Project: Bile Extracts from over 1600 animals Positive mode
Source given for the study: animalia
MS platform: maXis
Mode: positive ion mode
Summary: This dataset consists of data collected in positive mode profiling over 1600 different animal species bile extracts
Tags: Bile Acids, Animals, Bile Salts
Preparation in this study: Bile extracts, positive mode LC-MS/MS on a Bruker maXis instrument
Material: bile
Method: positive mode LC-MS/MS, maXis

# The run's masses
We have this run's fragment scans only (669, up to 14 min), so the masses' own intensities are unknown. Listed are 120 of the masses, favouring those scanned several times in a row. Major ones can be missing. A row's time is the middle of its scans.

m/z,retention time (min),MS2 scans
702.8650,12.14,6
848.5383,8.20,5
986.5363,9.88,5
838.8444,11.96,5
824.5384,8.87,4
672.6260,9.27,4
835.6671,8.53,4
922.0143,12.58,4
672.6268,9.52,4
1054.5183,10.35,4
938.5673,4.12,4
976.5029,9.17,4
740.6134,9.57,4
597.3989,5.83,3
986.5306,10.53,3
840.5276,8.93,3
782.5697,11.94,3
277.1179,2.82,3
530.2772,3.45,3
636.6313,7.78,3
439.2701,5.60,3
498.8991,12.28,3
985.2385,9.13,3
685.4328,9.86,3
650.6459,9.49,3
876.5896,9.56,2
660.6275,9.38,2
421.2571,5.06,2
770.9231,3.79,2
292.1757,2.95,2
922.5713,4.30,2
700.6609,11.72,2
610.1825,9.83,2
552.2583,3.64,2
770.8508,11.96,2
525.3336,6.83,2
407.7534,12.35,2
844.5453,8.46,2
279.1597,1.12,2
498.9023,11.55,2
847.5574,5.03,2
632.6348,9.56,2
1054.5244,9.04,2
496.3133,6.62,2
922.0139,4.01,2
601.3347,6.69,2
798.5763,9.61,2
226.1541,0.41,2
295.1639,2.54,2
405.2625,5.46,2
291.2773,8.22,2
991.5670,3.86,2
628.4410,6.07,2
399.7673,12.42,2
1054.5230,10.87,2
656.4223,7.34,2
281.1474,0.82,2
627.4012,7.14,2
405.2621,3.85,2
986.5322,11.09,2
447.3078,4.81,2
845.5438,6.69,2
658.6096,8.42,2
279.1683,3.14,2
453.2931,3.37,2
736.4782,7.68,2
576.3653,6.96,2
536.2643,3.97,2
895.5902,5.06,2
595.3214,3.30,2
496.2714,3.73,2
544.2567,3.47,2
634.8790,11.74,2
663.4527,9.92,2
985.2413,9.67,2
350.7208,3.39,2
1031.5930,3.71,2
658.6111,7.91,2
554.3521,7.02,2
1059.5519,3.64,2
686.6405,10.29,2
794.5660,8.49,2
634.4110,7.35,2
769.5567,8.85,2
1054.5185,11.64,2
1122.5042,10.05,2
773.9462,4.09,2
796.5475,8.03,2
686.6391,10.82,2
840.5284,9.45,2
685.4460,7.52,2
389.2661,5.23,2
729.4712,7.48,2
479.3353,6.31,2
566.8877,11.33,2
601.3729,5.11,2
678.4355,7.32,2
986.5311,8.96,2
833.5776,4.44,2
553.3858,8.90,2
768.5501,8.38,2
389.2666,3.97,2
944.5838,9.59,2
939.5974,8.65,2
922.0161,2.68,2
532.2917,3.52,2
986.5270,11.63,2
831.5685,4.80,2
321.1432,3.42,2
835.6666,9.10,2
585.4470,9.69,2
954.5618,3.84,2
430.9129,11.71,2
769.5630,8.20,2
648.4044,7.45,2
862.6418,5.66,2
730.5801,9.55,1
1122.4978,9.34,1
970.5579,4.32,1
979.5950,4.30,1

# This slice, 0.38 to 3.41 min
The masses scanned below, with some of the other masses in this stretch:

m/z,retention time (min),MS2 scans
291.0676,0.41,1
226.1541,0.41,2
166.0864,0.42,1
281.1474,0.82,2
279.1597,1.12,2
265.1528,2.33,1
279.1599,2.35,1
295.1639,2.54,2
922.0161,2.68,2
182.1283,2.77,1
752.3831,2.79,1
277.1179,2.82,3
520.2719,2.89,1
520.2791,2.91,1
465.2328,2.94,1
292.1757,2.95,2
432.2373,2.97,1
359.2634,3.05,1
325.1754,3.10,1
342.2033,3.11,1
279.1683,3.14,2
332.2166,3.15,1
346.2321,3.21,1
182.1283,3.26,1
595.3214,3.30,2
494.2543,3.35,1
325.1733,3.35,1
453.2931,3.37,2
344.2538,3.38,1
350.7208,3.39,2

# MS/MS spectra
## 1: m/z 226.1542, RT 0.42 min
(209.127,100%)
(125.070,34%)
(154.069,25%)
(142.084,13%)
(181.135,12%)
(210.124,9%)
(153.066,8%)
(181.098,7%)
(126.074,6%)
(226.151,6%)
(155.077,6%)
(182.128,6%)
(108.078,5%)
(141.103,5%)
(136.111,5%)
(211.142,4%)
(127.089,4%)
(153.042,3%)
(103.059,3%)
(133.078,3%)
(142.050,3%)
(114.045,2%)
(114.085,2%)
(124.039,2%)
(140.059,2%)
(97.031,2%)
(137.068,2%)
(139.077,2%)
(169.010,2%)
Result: Likely formula C11H19N3O2 ([M+H]+, ion C11H20N3O2+). Likely class: Carboxylic acids and derivatives.
Chance of each structure for C11H19N3O2 [M+H]+: NCCCCC1NC(=O)C2CCCN2C1=O 0.39 | something else 0.61
Assigned peaks: 210.124 = C10H16N3O2+ (loss of CH4) | 209.127 = C11H17N2O2+ (loss of NH3) | 182.128 = C9H16N3O+ (loss of C2H4O) | 181.135 = C10H17N2O+ (loss of CH3NO) | 181.098 = C9H13N2O2+ (loss of C2H7N) | 153.066 = C7H9N2O2+ (loss of C4H11N) | 142.084 = C7H12NO2+ (loss of C4H8N2) | 141.103 = C7H13N2O+ (loss of C4H7NO) | 136.111 = C9H14N+ (loss of C2H6N2O2) | 125.070 = C6H9N2O+

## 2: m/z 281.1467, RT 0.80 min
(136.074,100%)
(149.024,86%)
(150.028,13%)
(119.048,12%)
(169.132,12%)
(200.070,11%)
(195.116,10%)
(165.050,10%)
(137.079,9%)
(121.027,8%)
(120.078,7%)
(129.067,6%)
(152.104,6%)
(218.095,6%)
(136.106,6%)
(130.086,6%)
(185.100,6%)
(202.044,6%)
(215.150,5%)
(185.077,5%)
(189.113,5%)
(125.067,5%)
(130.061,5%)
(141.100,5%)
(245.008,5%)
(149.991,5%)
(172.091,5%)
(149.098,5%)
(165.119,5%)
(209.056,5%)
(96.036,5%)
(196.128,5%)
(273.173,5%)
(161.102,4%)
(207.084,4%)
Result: Ion formula probably C14H21N2O4+.
Assigned peaks: 209.056 = C9H9N2O4+ (loss of C5H12) | 200.070 = C12H10NO2+ | 189.113 = C9H17O4+ (loss of C5H4N2) | 169.132 = C9H17N2O+ | 149.024 = C8H5O3+ | 136.074 = C8H10NO+ | 130.086 = C6H12NO2+ | 129.067 = C5H9N2O2+ | 121.027 = C7H5O2+ | 119.048 = C8H7O+

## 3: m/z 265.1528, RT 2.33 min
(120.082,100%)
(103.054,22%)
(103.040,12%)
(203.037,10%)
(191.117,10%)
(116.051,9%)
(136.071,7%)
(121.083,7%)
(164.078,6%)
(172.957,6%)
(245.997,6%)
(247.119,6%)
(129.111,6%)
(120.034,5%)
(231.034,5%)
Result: Likely formula C14H20N2O3 ([M+H]+, ion C14H21N2O3+).
Assigned peaks: 191.117 = C11H15N2O+ (loss of C3H6O2) | 120.082 = C8H10N+ | 116.051 = C8H6N+ | 103.054 = C8H7+ | 103.040 = C4H7O3+

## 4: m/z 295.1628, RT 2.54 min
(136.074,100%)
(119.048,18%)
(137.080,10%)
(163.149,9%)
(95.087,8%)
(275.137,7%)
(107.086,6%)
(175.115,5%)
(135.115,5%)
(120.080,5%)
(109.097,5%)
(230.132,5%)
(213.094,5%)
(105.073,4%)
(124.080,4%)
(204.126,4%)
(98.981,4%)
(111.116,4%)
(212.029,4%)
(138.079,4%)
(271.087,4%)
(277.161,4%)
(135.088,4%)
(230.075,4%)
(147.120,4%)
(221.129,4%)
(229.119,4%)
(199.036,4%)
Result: Tentatively H-Tyr-Leu-OH, CC(C)CC(NC(=O)C(N)Cc1ccc(O)cc1)C(=O)O or a related isomer (C15H22N2O4, [M+H]+).
Chance of each structure for C15H22N2O4 [M+H]+: H-Tyr-Leu-OH, CC(C)CC(NC(=O)C(N)Cc1ccc(O)cc1)C(=O)O 0.06 | H-Tyr-Ile-OH, CCC(C)C(NC(=O)C(N)Cc1ccc(O)cc1)C(=O)O 0.05 | something else 0.89
Assigned peaks: 163.149 = C12H19+ | 137.080 = C5H13O4+ | 136.074 = C8H10NO+ | 135.115 = C10H15+ | 120.080 = C8H10N+ | 119.048 = C8H7O+ | 107.086 = C8H11+ | 95.087 = C7H11+

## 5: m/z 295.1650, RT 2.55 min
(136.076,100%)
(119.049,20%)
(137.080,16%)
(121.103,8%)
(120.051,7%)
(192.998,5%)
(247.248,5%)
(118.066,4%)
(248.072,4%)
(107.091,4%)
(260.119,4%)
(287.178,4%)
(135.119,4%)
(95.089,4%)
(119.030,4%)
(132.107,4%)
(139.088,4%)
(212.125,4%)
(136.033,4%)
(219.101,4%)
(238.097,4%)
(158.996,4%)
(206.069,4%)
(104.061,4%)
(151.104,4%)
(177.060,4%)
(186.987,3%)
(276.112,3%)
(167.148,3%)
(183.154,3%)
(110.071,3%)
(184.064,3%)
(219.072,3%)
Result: Tentatively H-Tyr-Ile-OH, CCC(C)C(NC(=O)C(N)Cc1ccc(O)cc1)C(=O)O or a related isomer (C15H22N2O4, [M+H]+).
Assigned peaks: 136.076 = C8H10NO+ | 121.103 = C9H13+ | 119.049 = C8H7O+ | 118.066 = C8H8N+

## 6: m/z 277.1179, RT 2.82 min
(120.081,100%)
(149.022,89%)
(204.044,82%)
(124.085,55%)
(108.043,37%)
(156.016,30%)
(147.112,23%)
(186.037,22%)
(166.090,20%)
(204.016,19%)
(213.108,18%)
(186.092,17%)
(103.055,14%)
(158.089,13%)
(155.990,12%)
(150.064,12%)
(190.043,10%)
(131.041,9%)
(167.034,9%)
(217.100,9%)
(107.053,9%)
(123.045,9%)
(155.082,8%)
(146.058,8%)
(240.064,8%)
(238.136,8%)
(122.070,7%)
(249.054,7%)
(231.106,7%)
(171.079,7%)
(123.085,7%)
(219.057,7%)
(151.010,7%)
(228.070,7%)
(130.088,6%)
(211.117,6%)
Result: Likely formula C14H16N2O4 ([M+H]+, ion C14H17N2O4+). A better scan would help confirm this.
Assigned peaks: 186.092 = C12H12NO+ (loss of C2H5NO3) | 171.079 = C12H11O+ | 167.034 = C8H7O4+ | 155.082 = C7H11N2O2+ | 149.022 = C8H5O3+ | 146.058 = C9H8NO+ | 123.045 = C7H7O2+ | 120.081 = C8H10N+ | 108.043 = C6H6NO+ | 103.055 = C8H7+

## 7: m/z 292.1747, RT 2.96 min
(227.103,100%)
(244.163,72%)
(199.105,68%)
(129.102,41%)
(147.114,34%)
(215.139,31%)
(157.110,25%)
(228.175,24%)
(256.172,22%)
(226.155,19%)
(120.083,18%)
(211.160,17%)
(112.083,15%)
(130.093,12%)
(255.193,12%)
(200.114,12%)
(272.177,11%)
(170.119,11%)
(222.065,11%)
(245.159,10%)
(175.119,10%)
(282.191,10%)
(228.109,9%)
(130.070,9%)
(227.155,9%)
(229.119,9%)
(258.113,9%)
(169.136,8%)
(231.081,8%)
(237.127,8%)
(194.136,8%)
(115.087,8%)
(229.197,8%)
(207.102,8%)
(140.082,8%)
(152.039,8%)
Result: Low-mass fragments fit 170.119 C9H16NO2+, 115.087 C5H11N2O+.

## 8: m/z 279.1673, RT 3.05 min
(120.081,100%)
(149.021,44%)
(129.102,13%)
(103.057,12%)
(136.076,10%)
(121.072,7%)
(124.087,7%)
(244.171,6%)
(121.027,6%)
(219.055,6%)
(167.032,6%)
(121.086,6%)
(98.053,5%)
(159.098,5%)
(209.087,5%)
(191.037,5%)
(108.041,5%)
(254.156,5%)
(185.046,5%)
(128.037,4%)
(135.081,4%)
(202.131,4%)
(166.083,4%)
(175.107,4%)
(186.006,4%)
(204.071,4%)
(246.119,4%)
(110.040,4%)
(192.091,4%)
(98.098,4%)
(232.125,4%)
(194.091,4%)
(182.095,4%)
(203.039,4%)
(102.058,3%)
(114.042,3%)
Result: Ion formula probably C15H23N2O3+.
Assigned peaks: 175.107 = C7H15N2O3+ | 149.021 = C8H5O3+ | 136.076 = C8H10NO+ | 135.081 = C9H11O+ | 129.102 = C6H13N2O+ | 121.027 = C7H5O2+ | 120.081 = C8H10N+

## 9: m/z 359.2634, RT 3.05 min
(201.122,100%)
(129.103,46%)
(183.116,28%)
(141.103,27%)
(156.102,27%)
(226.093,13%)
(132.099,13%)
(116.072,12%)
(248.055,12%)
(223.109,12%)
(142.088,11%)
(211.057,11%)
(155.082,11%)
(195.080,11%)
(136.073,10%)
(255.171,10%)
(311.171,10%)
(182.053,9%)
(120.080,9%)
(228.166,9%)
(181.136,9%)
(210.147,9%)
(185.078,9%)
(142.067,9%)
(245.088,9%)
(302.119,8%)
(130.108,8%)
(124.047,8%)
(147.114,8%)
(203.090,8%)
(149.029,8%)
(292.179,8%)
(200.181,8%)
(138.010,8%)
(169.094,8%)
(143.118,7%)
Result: Low-mass fragments fit 142.088 C7H12NO2+, 116.072 C5H10NO2+.

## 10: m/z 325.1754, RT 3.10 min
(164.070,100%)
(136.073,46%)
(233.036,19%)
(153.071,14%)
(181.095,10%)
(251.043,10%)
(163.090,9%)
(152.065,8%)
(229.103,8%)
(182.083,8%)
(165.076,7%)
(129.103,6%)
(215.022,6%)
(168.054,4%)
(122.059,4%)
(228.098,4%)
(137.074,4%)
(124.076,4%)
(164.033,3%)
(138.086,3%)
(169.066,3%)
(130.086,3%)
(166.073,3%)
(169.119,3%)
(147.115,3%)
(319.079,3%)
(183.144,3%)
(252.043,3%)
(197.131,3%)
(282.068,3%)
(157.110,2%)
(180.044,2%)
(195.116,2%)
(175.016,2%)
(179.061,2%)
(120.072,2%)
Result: Ion formula probably C16H25N2O5+. This spectrum alone may not be enough to confirm it.
Assigned peaks: 182.083 = C9H12NO3+ | 164.070 = C9H10NO2+ | 153.071 = C12H9+ | 129.103 = C6H13N2O+ | 122.059 = C7H8NO+

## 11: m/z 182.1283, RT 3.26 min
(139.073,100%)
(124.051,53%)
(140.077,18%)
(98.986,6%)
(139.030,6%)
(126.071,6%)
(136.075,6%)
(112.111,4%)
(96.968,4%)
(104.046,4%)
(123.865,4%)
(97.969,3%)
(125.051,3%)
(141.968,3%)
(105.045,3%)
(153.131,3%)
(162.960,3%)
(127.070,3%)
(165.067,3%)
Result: Ion formula probably C9H16N3O+. This ion alone may not settle the call.
Assigned peaks: 136.075 = C8H10NO+ (loss of CH6N2) | 124.051 = C5H6N3O+ (loss of C4H10)

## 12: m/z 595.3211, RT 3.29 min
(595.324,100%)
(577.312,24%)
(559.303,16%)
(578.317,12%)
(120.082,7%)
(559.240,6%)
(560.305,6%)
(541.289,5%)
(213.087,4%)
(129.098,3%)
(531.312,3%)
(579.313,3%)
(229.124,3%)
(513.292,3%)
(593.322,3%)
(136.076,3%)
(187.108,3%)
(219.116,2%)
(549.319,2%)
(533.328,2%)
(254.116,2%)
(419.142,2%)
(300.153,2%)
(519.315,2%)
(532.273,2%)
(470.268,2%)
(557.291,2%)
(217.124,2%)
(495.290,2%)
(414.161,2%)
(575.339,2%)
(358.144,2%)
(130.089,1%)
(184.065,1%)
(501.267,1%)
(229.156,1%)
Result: Precursor loses H2O to 577.312, 2 H2O to 559.303, 3 H2O to 541.289. Tentative formulas, best first: C30H47N2O10+ 0.49.

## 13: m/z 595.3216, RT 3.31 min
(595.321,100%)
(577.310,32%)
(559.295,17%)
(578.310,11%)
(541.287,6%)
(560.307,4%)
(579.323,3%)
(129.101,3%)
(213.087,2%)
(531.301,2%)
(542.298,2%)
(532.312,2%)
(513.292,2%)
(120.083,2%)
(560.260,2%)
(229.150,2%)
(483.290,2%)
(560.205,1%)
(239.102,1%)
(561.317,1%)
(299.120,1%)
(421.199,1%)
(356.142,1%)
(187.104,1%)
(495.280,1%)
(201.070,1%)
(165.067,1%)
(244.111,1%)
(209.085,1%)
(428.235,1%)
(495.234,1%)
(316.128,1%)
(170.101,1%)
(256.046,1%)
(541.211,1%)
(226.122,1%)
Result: Precursor loses H2O to 577.310, 3 H2O to 541.287. Tentative formulas, best first: C37H43N2O5+ 0.18.

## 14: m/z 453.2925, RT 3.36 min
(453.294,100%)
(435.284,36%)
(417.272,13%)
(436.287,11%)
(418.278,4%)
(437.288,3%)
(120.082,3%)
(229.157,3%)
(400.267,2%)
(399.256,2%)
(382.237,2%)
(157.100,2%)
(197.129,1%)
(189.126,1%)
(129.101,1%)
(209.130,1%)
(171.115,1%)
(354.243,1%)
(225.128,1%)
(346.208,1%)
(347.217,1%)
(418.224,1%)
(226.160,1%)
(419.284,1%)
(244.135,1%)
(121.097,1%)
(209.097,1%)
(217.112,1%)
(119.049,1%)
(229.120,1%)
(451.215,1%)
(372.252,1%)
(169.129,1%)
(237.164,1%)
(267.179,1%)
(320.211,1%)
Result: Precursor loses H2O to 435.284, 2 H2O to 417.272.

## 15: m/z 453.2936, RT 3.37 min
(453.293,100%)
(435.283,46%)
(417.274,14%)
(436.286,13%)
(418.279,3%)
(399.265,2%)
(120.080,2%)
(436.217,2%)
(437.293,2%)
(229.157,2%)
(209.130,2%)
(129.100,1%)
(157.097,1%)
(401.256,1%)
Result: Precursor loses H2O to 435.283, 2 H2O to 417.274.

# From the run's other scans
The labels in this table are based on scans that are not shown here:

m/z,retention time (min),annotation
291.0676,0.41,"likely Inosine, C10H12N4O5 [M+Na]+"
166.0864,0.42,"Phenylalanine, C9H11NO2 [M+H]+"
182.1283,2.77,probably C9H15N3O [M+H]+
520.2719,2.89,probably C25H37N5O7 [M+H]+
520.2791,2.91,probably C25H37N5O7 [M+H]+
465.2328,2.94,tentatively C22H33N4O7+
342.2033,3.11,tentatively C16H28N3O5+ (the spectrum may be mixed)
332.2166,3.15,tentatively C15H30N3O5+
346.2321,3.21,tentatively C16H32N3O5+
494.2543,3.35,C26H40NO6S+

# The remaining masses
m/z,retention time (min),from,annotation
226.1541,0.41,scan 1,probably C11H19N3O2 [M+H]+
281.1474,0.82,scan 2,tentatively C14H21N2O4+
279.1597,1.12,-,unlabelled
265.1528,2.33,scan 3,probably C14H20N2O3 [M+H]+
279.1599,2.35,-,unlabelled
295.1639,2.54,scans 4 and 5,"tentatively H-Tyr-Leu-OH or an isomer, C15H22N2O4 [M+H]+"
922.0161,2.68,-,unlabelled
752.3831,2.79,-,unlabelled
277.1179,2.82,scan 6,probably C14H16N2O4 [M+H]+
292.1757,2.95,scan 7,unlabelled
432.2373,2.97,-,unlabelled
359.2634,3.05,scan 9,unlabelled
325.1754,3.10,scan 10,tentatively C16H25N2O5+
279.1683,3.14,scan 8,tentatively C15H23N2O3+
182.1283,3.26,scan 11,tentatively C9H16N3O+
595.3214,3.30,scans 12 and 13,unlabelled
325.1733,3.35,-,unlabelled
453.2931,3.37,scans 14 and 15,unlabelled
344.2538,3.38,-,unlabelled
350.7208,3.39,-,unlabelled